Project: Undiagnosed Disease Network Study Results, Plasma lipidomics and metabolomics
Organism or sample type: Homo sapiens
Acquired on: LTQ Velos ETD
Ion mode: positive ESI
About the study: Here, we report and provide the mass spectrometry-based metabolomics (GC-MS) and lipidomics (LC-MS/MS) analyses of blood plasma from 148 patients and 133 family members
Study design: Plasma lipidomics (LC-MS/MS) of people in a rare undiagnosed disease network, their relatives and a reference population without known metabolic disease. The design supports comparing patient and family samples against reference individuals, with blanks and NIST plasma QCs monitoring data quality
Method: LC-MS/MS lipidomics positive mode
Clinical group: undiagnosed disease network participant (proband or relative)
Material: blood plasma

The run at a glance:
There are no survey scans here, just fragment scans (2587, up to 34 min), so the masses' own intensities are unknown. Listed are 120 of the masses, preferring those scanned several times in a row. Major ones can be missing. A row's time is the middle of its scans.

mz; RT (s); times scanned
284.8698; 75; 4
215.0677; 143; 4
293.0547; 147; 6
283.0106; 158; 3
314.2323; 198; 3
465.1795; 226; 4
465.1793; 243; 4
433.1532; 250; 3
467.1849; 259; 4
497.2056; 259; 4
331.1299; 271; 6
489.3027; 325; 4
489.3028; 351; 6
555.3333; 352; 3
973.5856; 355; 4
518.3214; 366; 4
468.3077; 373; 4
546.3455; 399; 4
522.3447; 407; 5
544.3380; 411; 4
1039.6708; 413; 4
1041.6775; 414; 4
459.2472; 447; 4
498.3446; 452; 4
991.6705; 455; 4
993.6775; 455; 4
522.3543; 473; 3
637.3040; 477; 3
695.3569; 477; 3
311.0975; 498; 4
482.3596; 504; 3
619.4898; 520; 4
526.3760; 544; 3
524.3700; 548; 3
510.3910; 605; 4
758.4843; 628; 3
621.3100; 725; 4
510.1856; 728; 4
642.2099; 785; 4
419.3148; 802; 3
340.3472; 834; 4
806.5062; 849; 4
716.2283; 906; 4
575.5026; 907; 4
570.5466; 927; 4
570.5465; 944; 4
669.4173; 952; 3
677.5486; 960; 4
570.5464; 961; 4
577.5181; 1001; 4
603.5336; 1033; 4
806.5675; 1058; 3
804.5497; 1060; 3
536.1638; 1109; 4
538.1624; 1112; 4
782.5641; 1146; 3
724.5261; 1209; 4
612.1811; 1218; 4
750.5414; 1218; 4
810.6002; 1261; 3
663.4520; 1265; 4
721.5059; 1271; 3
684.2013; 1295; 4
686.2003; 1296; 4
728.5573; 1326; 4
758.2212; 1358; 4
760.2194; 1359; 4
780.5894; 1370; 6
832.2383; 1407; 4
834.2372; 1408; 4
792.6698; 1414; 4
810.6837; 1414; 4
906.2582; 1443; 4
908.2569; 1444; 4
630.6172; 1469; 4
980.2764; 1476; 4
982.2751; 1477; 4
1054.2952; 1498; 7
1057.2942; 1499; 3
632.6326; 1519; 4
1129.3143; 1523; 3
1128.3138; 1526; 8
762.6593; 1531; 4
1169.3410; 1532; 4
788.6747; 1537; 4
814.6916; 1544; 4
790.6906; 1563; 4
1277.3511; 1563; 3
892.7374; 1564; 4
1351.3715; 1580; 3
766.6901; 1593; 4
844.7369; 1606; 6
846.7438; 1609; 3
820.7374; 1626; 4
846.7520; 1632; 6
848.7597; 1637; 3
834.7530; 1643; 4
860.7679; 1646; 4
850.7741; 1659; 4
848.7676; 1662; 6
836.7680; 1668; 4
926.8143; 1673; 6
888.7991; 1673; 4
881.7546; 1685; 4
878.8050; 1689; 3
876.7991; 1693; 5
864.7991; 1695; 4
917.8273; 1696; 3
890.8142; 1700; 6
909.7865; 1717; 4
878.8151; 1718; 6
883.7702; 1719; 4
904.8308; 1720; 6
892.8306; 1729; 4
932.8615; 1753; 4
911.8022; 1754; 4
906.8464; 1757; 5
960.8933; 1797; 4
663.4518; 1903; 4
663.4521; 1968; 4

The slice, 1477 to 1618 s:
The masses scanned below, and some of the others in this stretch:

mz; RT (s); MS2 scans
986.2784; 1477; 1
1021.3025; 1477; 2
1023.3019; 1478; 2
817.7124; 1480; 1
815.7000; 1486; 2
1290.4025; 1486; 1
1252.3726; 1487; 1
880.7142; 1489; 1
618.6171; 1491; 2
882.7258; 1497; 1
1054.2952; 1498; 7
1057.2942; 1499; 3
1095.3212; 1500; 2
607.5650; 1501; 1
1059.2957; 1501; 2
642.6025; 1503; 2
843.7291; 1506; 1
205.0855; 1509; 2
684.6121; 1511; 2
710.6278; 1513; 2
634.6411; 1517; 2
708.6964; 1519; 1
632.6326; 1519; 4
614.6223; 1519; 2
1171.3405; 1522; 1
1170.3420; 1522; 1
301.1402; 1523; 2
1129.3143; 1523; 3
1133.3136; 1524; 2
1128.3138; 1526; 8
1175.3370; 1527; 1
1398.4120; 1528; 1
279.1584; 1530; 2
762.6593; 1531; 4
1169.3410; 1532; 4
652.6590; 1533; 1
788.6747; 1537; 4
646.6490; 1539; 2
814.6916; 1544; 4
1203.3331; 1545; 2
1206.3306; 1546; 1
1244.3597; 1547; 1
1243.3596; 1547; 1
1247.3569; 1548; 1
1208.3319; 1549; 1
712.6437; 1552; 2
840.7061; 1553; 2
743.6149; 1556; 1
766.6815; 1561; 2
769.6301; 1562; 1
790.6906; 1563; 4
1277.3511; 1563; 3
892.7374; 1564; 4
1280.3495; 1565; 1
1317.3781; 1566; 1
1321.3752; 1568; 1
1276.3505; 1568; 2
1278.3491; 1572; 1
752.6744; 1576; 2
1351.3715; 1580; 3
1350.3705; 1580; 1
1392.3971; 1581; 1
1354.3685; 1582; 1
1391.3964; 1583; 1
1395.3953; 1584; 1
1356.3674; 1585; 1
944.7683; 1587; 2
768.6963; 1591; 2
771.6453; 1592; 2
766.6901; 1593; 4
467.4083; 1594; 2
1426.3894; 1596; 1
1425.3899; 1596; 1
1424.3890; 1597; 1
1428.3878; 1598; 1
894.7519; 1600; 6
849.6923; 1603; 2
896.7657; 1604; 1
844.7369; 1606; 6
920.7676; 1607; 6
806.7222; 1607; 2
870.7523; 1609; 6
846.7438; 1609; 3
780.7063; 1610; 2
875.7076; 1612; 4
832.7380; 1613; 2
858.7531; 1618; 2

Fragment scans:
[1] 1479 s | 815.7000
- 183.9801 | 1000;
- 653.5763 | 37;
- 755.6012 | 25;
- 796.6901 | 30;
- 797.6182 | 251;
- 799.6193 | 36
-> Ion formula probably C47H96N2O6P+. A better scan would help confirm this.

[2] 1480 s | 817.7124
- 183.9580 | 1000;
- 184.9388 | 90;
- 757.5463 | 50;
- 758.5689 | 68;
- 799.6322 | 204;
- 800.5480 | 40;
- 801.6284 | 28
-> Ion formula probably C47H98N2O6P+. A better scan would help confirm this. Much of the strong signal is not assigned to this ion.

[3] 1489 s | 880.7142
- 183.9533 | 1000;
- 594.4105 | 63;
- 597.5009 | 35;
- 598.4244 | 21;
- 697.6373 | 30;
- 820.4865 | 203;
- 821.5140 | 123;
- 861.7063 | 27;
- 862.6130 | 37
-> The ion is C52H99NO7P+. A better scan would help confirm this. Much of the strong signal is not assigned to this ion.

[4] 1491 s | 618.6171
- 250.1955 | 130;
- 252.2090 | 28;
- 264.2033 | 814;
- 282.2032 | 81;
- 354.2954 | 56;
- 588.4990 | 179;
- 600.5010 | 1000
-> The ion is C41H80NO2+. A better scan would help confirm this. Much of the strong signal is not assigned to this ion.

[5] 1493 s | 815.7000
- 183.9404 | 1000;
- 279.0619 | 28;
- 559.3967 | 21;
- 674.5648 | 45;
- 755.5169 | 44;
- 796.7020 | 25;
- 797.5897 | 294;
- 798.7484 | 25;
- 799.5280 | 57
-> Ion formula probably C47H96N2O6P+. A better scan would help confirm this. Much of the strong signal is not assigned to this ion.

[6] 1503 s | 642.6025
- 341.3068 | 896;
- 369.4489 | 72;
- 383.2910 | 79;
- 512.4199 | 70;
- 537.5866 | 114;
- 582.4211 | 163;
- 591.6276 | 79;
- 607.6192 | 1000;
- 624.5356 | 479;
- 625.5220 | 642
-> Ion formula probably C39H80NO5+.

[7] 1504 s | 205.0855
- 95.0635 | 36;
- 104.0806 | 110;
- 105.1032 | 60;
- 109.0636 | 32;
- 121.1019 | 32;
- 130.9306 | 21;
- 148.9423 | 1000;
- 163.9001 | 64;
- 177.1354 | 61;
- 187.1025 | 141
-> Ion formula probably C12H13O3+. A better scan would help confirm this. Much of the strong signal is not assigned to this ion.

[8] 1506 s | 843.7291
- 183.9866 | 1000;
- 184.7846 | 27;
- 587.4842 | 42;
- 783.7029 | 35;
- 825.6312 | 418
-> Ion formula probably C49H100N2O6P+. A better scan would help confirm this.

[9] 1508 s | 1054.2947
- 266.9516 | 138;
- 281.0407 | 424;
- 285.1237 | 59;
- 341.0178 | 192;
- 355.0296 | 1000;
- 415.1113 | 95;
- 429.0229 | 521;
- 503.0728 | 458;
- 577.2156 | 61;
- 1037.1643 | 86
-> Likely siloxane background ion. A better scan would help confirm this. Estimated probability 0.93.

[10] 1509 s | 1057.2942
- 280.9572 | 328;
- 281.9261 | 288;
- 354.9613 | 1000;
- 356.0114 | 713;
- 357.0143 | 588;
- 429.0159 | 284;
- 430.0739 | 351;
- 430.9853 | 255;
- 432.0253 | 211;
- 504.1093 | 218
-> Likely siloxane background ion. A better scan would help confirm this. Estimated probability 0.93.

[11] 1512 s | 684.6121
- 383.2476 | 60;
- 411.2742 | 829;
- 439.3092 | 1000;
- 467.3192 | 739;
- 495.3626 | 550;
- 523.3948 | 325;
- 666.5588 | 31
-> Ion formula probably C41H82NO6+. Much of the strong signal is not assigned to this ion.

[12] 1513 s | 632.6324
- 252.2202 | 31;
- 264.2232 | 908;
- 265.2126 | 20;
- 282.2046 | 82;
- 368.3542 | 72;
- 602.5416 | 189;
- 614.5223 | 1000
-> The ion is C42H82NO2+. A better scan would help confirm this. Much of the strong signal is not assigned to this ion.

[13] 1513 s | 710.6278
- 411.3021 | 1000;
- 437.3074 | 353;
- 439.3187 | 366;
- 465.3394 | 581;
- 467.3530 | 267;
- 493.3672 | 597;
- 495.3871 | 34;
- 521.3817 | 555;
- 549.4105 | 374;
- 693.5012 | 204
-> The ion is C43H84NO6+. A better scan would help confirm this. Much of the strong signal is not assigned to this ion.

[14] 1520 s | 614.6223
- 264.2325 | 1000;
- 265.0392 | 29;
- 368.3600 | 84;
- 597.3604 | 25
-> A weak lead: Cer 42:1;O2, C42H83NO3, [M+H-2H2O]+. A better scan would help confirm this. Estimated probability 0.55.
Peak formulas, by exact mass: 264.2325 = C17H30NO+

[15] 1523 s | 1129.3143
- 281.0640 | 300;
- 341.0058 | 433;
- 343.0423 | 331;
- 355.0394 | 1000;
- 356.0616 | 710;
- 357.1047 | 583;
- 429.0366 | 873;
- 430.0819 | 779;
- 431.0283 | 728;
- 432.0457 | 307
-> Likely siloxane background ion. A better scan would help confirm this. Estimated probability 0.93.

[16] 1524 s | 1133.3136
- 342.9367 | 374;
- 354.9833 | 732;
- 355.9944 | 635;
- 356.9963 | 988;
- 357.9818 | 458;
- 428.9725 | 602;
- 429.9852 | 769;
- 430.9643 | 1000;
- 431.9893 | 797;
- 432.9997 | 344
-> Likely siloxane background ion. A better scan would help confirm this. Estimated probability 0.93.

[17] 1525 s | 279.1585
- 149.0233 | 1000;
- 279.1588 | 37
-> C16H23O4+; most likely C16H22O4 as [M+H]+. No structure assigned. Estimated probability 0.86.
Ranked candidates for C16H22O4 [M+H]+: Dibutyl phthalate, CCCCOC(=O)c1ccccc1C(=O)OCCCC (0.29); Diisobutyl phthalate, CC(C)COC(=O)c1ccccc1C(=O)OCC(C)C (0.07); Octyl hydrogen phthalate, CCCCCCCCOC(=O)c1ccccc1C(=O)O (0.06); something else (0.58)
Peak formulas, by exact mass: 149.0233 = C8H5O3+ (loss of C8H18O); 279.1588 = C16H23O4+ precursor

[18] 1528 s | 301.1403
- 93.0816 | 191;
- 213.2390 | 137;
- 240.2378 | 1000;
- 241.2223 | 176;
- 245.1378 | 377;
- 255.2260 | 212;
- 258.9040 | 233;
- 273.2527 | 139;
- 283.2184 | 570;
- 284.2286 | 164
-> Ion formula probably C16H22NaO4+. A better scan would help confirm this.

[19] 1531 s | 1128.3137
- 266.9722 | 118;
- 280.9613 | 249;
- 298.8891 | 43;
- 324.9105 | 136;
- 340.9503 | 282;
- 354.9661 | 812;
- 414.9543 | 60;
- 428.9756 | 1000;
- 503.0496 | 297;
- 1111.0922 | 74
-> Likely siloxane background ion. A better scan would help confirm this. Estimated probability 0.93.

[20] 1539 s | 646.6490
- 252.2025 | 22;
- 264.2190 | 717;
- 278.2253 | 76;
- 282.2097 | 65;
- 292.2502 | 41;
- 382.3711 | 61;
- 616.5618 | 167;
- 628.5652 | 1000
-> The ion is C43H84NO2+. A better scan would help confirm this. Much of the strong signal is not assigned to this ion.

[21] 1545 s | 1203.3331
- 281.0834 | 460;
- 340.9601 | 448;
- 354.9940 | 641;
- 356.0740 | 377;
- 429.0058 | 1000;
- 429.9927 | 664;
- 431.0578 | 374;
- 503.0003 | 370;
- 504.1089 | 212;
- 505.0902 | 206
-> Likely siloxane background ion. A better scan would help confirm this. Estimated probability 0.93.

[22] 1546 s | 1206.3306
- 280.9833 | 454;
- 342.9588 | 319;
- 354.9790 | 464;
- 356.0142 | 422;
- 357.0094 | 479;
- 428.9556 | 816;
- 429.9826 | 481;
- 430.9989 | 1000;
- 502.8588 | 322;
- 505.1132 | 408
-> Likely siloxane background ion. A better scan would help confirm this. Estimated probability 0.93.

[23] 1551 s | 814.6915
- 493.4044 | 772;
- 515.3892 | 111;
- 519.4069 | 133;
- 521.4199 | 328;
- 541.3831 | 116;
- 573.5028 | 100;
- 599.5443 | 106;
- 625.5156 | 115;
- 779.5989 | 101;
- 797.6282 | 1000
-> Ion formula probably C51H92NO6+. Much of the strong signal is not assigned to this ion.

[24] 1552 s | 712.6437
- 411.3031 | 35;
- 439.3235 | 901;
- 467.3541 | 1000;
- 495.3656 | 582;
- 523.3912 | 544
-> The ion is C43H86NO6+. A better scan would help confirm this. Much of the strong signal is not assigned to this ion.

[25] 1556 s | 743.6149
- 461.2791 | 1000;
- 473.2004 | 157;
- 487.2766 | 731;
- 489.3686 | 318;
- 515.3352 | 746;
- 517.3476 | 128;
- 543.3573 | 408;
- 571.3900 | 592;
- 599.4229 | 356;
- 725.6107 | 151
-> Ion formula probably C45H84NaO6+. A better scan would help confirm this. Much of the strong signal is not assigned to this ion.

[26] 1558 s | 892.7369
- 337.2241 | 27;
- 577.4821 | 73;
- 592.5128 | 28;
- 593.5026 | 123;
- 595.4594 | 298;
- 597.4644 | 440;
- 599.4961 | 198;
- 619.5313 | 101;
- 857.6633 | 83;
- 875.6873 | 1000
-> Ion formula probably C57H98NO6+. Much of the strong signal is not assigned to this ion.

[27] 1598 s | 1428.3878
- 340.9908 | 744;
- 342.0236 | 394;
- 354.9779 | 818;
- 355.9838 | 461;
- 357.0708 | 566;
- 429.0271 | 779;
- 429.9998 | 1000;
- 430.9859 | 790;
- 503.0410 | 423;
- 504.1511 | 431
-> Likely siloxane background ion. A better scan would help confirm this. Estimated probability 0.93.

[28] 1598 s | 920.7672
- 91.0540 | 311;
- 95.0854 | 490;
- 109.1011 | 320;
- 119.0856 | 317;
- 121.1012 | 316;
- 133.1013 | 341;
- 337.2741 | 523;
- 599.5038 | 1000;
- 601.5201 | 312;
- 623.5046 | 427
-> triacylglycerol; TG 56:8; C59H98O6; [M+NH4]+.
Peak formulas, by exact mass: 91.0540 = C7H7+; 95.0854 = C7H11+; 109.1011 = C8H13+; 119.0856 = C9H11+; 121.1012 = C9H13+; 133.1013 = C10H13+; 337.2741 = C21H37O3+; 599.5038 = C39H67O4+; 601.5201 = C39H69O4+; 623.5046 = C41H67O4+

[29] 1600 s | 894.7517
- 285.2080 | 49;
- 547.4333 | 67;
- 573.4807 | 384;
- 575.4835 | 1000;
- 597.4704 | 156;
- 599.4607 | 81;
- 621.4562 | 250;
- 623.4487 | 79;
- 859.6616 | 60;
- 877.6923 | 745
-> The ion is C57H100NO6+. A better scan would help confirm this.

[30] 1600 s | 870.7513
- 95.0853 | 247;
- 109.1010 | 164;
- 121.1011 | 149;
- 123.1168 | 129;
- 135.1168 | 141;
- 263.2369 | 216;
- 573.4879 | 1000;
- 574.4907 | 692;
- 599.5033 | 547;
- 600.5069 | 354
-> [M+NH4]+ of TG 52:5, C55H96O6 (rule-based lipid annotation).
Peak formulas, by exact mass: 95.0853 = C7H11+; 109.1010 = C8H13+; 121.1011 = C9H13+; 123.1168 = C9H15+; 135.1168 = C10H15+; 263.2369 = C18H31O+; 573.4879 = C37H65O4+; 599.5033 = C39H67O4+

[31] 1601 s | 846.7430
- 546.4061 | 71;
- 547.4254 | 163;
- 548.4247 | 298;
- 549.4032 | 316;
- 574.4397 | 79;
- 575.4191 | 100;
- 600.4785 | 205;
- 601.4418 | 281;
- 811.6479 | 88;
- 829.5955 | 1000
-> The ion is C53H98NO6+. What was isolated is the M+2 isotope of that ion.

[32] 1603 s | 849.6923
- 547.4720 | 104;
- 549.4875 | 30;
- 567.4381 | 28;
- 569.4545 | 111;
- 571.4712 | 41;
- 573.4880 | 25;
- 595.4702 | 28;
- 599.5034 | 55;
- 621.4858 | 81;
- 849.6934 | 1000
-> Ion formula probably C53H94NaO6+.
Peak formulas, by exact mass: 547.4720 = C35H63O4+; 549.4875 = C35H65O4+; 567.4381 = C35H60NaO4+; 573.4880 = C37H65O4+; 599.5034 = C39H67O4+; 621.4858 = C39H66NaO4+; 849.6934 = C53H94NaO6+ precursor

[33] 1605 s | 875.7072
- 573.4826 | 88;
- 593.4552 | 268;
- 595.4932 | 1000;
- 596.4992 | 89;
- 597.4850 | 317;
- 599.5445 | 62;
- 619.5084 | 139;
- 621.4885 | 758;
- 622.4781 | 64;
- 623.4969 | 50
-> Elutes with scan 30, and the two masses fit one molecule, C55H96O6, as [M+NH4]+ there and [M+Na]+ here. The ion is then C55H96NaO6+.
Peak formulas, by exact mass: 595.4932 = C36H67O6+; 597.4850 = C37H66NaO4+; 619.5084 = C42H67O3+; 621.4885 = C41H65O4+

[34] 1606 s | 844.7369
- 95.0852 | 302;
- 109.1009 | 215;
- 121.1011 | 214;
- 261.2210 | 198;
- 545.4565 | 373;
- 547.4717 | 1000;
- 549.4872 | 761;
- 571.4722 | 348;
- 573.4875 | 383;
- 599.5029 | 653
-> [M+NH4]+ of TG 50:4, C53H94O6 (rule-based lipid annotation).
Peak formulas, by exact mass: 95.0852 = C7H11+; 109.1009 = C8H13+; 121.1011 = C9H13+; 261.2210 = C18H29O+; 545.4565 = C35H61O4+; 547.4717 = C35H63O4+; 549.4872 = C35H65O4+; 571.4722 = C37H63O4+; 573.4875 = C37H65O4+; 599.5029 = C39H67O4+

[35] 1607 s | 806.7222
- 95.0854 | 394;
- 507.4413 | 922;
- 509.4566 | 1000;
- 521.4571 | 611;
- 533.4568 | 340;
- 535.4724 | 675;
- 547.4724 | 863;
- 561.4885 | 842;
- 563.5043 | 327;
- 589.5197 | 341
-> triacylglycerol; TG 47:2; C50H92O6; [M+NH4]+.
Peak formulas, by exact mass: 95.0854 = C7H11+; 507.4413 = C32H59O4+; 509.4566 = C32H61O4+; 521.4571 = C33H61O4+; 533.4568 = C34H61O4+; 535.4724 = C34H63O4+; 547.4724 = C35H63O4+; 561.4885 = C36H65O4+; 563.5043 = C36H67O4+; 589.5197 = C38H69O4+

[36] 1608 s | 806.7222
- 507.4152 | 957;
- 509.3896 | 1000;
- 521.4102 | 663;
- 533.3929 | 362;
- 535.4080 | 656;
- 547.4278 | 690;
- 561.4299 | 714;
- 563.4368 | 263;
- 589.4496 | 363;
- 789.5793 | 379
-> Ion formula probably C50H96NO6+. A better scan would help confirm this. Much of the strong signal is not assigned to this ion.

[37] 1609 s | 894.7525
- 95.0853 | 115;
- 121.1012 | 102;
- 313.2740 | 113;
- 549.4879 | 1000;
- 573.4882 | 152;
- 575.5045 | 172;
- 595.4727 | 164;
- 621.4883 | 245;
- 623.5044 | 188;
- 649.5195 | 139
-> Level 3: TG 54:7 | C57H96O6 | [M+NH4]+.
Peak formulas, by exact mass: 95.0853 = C7H11+; 121.1012 = C9H13+; 313.2740 = C19H37O3+; 549.4879 = C35H65O4+; 573.4882 = C37H65O4+; 575.5045 = C37H67O4+; 595.4727 = C39H63O4+; 621.4883 = C41H65O4+; 623.5044 = C41H67O4+; 649.5195 = C43H69O4+

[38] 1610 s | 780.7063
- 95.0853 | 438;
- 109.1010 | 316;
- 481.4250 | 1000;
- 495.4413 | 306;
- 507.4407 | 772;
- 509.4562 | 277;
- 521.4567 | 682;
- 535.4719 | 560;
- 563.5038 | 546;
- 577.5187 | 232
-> [M+NH4]+ of TG 45:1, C48H90O6 (rule-based lipid annotation).
Peak formulas, by exact mass: 95.0853 = C7H11+; 109.1010 = C8H13+; 481.4250 = C30H57O4+; 495.4413 = C31H59O4+; 507.4407 = C32H59O4+; 509.4562 = C32H61O4+; 521.4567 = C33H61O4+; 535.4719 = C34H63O4+; 563.5038 = C36H67O4+; 577.5187 = C37H69O4+

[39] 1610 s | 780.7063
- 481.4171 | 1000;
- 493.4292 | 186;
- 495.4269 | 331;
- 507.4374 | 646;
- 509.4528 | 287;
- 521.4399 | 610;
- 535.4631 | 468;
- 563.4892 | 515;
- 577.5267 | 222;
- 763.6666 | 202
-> The ion is C48H94NO6+.

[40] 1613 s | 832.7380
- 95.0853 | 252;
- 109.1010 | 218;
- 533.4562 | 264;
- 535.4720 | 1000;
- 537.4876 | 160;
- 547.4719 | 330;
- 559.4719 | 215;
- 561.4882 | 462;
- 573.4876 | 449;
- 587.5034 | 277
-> triacylglycerol; TG 49:3; C52H94O6; [M+NH4]+.
Peak formulas, by exact mass: 95.0853 = C7H11+; 109.1010 = C8H13+; 533.4562 = C34H61O4+; 535.4720 = C34H63O4+; 537.4876 = C34H65O4+; 547.4719 = C35H63O4+; 559.4719 = C36H63O4+; 561.4882 = C36H65O4+; 573.4876 = C37H65O4+; 587.5034 = C38H67O4+

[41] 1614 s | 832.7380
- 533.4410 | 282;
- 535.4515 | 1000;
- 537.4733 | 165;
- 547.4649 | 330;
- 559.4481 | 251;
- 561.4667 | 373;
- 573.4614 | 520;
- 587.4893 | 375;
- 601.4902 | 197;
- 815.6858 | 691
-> Ion formula probably C52H98NO6+. Much of the strong signal is not assigned to this ion.

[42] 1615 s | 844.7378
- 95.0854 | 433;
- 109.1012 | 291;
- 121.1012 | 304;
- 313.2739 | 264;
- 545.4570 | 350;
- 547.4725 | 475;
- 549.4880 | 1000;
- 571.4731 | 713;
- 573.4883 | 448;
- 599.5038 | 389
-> Lipid: TG 50:4 (C53H94O6, [M+NH4]+). Sum composition; the individual chains are not resolved.
Peak formulas, by exact mass: 95.0854 = C7H11+; 109.1012 = C8H13+; 121.1012 = C9H13+; 313.2739 = C19H37O3+; 545.4570 = C35H61O4+; 547.4725 = C35H63O4+; 549.4880 = C35H65O4+; 571.4731 = C37H63O4+; 573.4883 = C37H65O4+; 599.5038 = C39H67O4+

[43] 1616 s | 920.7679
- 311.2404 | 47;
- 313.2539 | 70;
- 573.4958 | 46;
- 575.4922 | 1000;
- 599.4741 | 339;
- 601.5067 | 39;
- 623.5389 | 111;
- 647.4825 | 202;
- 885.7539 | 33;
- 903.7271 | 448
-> The ion is C59H102NO6+. Estimated probability 0.91.
Peak formulas, by exact mass: 575.4922 = C36H65NO4+•; 623.5389 = C42H71O3+

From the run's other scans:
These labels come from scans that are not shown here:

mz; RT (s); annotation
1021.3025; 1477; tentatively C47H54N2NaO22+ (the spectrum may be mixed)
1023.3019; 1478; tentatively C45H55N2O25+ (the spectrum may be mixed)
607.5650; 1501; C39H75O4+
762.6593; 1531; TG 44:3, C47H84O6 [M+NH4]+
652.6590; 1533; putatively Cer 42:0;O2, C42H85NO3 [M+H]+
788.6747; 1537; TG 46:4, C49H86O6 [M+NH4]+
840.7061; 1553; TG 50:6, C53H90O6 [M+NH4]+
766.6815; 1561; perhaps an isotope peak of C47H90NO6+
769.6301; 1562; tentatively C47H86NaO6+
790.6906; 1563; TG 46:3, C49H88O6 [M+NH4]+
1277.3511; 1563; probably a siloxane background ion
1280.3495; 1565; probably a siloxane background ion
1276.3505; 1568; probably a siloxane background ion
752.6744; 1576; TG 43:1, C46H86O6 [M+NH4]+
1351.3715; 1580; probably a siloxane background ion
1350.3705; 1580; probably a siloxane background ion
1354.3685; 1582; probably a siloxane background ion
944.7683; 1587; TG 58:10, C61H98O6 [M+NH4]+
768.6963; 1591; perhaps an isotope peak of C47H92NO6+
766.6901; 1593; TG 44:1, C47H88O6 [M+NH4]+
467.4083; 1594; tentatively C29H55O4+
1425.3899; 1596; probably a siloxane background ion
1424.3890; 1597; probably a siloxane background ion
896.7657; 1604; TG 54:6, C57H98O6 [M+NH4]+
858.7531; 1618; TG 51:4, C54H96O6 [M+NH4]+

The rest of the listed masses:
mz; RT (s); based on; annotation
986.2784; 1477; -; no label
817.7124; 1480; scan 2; tentatively C47H98N2O6P+ (the spectrum may be mixed)
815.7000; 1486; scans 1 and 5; tentatively C47H96N2O6P+
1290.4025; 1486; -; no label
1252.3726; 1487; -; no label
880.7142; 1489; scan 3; probably C52H99NO7P+ (the spectrum may be mixed)
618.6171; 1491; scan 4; probably C41H80NO2+ (the spectrum may be mixed)
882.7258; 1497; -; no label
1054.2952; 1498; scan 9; probably a siloxane background ion
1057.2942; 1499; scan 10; probably a siloxane background ion
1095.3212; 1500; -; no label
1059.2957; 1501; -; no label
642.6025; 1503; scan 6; tentatively C39H80NO5+
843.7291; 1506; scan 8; tentatively C49H100N2O6P+
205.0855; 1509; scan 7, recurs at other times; tentatively C12H13O3+ (the spectrum may be mixed) (perhaps background, or a peak's tail)
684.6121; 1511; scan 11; tentatively C41H82NO6+ (the spectrum may be mixed)
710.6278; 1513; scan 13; probably C43H84NO6+ (the spectrum may be mixed)
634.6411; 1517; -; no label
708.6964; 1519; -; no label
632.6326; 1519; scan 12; probably C42H82NO2+ (the spectrum may be mixed)
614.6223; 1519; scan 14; tentatively Cer 42:1;O2, C42H83NO3 [M+H-2H2O]+
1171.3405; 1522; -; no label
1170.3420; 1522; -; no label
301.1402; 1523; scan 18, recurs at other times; tentatively C16H22NaO4+ (perhaps background, or a peak's tail)
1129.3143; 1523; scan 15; probably a siloxane background ion
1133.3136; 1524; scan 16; probably a siloxane background ion
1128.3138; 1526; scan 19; probably a siloxane background ion
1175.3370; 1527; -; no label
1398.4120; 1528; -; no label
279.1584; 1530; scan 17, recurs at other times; probably C16H22O4 [M+H]+ (perhaps background, or a peak's tail)
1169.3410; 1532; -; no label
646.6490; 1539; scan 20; probably C43H84NO2+ (the spectrum may be mixed)
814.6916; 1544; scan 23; tentatively C51H92NO6+ (the spectrum may be mixed)
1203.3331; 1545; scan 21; probably a siloxane background ion
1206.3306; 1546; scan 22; probably a siloxane background ion
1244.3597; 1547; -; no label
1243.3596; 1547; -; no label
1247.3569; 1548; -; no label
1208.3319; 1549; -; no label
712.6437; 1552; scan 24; probably C43H86NO6+ (the spectrum may be mixed)
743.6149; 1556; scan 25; tentatively C45H84NaO6+ (the spectrum may be mixed)
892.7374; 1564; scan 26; tentatively C57H98NO6+ (the spectrum may be mixed)
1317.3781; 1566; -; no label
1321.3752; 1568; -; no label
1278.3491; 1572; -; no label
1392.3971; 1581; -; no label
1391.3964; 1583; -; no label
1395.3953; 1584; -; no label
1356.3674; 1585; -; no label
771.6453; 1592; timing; probably [M+Na]+ of the molecule that gives 766.6901 (TG 44:1)
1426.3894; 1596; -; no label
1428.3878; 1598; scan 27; probably a siloxane background ion
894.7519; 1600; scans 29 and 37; TG 54:7, C57H96O6 [M+NH4]+
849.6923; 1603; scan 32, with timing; probably [M+Na]+ of the molecule that gives 844.7369 (TG 50:4)
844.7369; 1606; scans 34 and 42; TG 50:4, C53H94O6 [M+NH4]+
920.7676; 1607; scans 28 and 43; TG 56:8, C59H98O6 [M+NH4]+
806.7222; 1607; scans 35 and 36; TG 47:2, C50H92O6 [M+NH4]+
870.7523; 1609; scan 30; TG 52:5, C55H96O6 [M+NH4]+
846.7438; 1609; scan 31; perhaps an isotope peak of C53H98NO6+
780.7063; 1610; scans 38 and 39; TG 45:1, C48H90O6 [M+NH4]+
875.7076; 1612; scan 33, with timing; probably [M+Na]+ of the molecule that gives 870.7523 (TG 52:5)
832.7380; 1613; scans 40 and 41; TG 49:3, C52H94O6 [M+NH4]+

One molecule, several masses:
- At 1593 s, 2 masses probably come from one molecule, TG 44:1 (C47H88O6): 766.6901 [M+NH4]+ and 771.6453 [M+Na]+.
- At 1606 s, 2 masses probably come from one molecule, TG 50:4 (C53H94O6): 844.7369 [M+NH4]+ and 849.6923 [M+Na]+.
- At 1609 s, 2 masses probably come from one molecule, TG 52:5 (C55H96O6): 870.7523 [M+NH4]+ and 875.7076 [M+Na]+.